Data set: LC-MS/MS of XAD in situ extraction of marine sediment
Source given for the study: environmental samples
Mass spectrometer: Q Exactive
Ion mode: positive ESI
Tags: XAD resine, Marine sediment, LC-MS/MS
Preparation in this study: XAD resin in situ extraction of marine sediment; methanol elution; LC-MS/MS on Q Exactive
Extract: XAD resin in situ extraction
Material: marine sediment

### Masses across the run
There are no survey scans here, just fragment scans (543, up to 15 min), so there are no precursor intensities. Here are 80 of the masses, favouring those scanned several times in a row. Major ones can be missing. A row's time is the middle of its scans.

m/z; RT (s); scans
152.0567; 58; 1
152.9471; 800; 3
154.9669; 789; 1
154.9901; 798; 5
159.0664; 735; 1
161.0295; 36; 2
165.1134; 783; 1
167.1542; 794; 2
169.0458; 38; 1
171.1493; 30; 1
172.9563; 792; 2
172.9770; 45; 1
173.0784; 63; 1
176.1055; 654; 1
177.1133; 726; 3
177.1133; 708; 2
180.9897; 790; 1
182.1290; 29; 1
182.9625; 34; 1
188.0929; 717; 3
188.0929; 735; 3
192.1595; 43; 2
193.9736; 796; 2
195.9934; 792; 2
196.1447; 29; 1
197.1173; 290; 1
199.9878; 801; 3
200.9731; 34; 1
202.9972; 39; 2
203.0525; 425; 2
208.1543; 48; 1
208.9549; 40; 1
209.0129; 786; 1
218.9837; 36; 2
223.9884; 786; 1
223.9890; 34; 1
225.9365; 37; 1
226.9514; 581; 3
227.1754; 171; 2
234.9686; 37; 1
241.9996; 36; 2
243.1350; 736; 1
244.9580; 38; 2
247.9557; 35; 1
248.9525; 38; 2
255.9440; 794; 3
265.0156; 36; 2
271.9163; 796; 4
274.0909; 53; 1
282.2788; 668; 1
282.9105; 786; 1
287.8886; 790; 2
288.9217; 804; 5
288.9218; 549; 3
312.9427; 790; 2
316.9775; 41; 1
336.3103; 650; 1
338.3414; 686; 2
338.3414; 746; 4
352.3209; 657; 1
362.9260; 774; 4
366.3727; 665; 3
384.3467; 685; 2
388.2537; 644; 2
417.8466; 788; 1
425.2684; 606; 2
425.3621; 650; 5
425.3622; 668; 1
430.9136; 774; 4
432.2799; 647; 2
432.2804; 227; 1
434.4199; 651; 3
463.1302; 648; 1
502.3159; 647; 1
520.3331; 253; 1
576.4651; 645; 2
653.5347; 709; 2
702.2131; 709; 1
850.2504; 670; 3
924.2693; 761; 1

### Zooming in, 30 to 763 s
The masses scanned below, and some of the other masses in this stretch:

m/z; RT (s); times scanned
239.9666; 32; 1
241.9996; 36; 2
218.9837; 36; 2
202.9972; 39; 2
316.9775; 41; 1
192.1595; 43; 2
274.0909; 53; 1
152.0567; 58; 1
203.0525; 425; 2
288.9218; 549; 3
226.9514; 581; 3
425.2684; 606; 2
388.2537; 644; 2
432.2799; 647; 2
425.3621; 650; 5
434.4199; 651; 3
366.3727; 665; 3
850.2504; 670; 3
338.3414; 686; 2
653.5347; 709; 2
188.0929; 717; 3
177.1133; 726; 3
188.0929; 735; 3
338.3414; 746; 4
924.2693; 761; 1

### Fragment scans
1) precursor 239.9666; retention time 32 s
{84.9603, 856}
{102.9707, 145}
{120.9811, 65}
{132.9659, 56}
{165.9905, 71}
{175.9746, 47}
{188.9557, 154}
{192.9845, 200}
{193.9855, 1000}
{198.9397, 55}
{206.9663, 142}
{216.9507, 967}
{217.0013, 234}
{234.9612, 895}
Reads as inorganic or metal-containing ion. (p = 0.80)

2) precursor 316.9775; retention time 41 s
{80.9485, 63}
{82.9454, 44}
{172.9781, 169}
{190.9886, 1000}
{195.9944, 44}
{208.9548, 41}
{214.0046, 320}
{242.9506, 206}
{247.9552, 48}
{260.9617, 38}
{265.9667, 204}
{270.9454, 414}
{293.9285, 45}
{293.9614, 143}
Reads as inorganic or metal-containing ion. (p = 0.80)

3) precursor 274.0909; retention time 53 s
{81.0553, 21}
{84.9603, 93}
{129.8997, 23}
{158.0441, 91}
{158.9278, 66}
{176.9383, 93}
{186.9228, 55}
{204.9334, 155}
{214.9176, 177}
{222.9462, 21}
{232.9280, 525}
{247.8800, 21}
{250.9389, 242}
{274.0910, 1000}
Reads as inorganic or metal-containing ion. (p = 0.80)

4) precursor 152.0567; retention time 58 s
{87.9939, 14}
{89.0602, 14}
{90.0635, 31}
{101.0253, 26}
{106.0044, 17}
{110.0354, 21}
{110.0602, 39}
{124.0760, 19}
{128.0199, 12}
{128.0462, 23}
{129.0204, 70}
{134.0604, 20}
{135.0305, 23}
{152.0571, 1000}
Composition C5H6N5O+; not identified further.

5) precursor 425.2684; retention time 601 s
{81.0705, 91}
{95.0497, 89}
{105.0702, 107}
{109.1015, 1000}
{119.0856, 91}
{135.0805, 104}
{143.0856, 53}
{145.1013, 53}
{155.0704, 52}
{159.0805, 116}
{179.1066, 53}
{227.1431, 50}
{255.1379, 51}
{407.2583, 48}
[M+H]+ of C27H36O4; a weak lead is Apo-10a(2)-fucoxanthinal, CC(C=CC=O)=CC=CC=C(C)C=CC=C(C)C(=O)CC12OC1(C)CC(O)CC2(C)C or something close to it. (p = 0.51). Likely class: Prenol lipids.
Possible structures for C27H36O4 [M+H]+ (probability):
Apo-10a(2)-fucoxanthinal, CC(C=CC=O)=CC=CC=C(C)C=CC=C(C)C(=O)CC12OC1(C)CC(O)CC2(C)C, p=40%
CC(C=CC=O)=CC=CC=C(C)C=CC=C(C)C(=O)CC(=O)C1(C)CC(O)CC1(C)C (in silico), p=5%
none of these, p=55%
Annotated peaks:
81.0705 C6H9+
95.0497 C6H7O+
105.0702 C8H9+
109.1015 C8H13+
119.0856 C9H11+
135.0805 C9H11O+
143.0856 C11H11+
145.1013 C11H13+
155.0704 C8H11O3+
159.0805 C11H11O+
179.1066 C11H15O2+
227.1431 C16H19O+
255.1379 C17H19O2+
407.2583 C27H35O3+

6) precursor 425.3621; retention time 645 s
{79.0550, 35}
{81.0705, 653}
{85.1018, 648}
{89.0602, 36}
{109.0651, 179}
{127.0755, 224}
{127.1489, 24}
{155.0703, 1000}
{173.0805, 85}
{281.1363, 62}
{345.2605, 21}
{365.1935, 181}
Ion C26H49O4+, likely [M+H]+ of C26H48O4; structure open. (p = 0.99). Likely class: Fatty Acyls.
Annotated peaks:
81.0705 C6H9+
85.1018 C6H13+
109.0651 C7H9O+
127.0755 C7H11O2+
155.0703 C8H11O3+
173.0805 C8H13O4+

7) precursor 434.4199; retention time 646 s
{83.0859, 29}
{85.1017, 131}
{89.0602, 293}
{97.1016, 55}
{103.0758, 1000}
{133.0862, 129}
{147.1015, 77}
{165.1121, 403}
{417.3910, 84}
[M+NH4]+ of C25H52O4; a weak lead is 1-[2-[2-(2-methoxyethoxy)ethoxy]ethoxy]octadecane, CCCCCCCCCCCCCCCCCCOCCOCCOCCOC or something close to it. (p = 0.65).
Annotated peaks:
85.1017 C6H13+
97.1016 C7H13+
103.0758 C5H11O2+
147.1015 C7H15O3+
165.1121 C7H17O4+

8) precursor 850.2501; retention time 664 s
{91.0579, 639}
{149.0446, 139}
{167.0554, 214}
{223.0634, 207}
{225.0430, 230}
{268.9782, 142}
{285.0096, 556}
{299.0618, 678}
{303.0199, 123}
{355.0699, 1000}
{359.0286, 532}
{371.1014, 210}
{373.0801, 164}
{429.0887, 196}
Reads as siloxane background ion. (p = 0.95)

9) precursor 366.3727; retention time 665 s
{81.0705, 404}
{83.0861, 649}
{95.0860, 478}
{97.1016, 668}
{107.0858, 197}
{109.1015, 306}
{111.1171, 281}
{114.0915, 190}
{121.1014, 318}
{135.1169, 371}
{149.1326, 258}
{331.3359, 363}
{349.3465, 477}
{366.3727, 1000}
Ion C24H48NO+, likely [M+H]+ of C24H47NO; structure open. (p = 0.93). Likely class: Fatty Acyls.
Annotated peaks:
81.0705 C6H9+
83.0861 C6H11+
95.0860 C7H11+
97.1016 C7H13+
107.0858 C8H11+
109.1015 C8H13+
111.1171 C8H15+
114.0915 C6H12NO+
121.1014 C9H13+
135.1169 C10H15+
149.1326 C11H17+
331.3359 C24H43+
349.3465 C24H45O+
366.3727 precursor

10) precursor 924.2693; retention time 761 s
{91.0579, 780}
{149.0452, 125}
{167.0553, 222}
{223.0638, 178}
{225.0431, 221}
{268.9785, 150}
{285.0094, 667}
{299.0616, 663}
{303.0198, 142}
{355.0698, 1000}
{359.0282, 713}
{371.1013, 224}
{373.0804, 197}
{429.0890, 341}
Reads as siloxane background ion. (p = 0.95)

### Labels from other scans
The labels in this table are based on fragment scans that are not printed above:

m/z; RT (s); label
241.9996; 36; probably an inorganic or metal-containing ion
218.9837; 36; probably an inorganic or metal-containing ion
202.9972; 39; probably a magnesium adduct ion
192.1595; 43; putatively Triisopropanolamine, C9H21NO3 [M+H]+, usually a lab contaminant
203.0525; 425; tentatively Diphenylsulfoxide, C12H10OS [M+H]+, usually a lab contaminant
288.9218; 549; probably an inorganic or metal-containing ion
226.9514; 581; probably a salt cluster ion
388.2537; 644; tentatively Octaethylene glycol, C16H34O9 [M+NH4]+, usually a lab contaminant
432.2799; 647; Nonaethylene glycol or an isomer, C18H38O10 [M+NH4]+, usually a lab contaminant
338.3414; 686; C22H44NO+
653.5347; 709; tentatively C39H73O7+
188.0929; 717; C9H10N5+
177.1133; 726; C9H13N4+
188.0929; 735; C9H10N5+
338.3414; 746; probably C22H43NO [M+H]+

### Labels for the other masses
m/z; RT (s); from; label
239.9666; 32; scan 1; probably an inorganic or metal-containing ion
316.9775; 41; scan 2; probably an inorganic or metal-containing ion
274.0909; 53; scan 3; probably an inorganic or metal-containing ion
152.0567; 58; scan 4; probably C5H6N5O+
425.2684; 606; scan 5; tentatively Apo-10a(2)-fucoxanthinal or an isomer, C27H36O4 [M+H]+
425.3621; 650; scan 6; probably C26H48O4 [M+H]+
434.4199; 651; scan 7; tentatively 1-[2-[2-(2-methoxyethoxy)ethoxy]ethoxy]octadecane or an isomer, C25H52O4 [M+NH4]+, usually a lab contaminant
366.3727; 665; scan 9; probably C24H47NO [M+H]+
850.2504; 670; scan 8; probably a siloxane background ion
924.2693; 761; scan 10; probably a siloxane background ion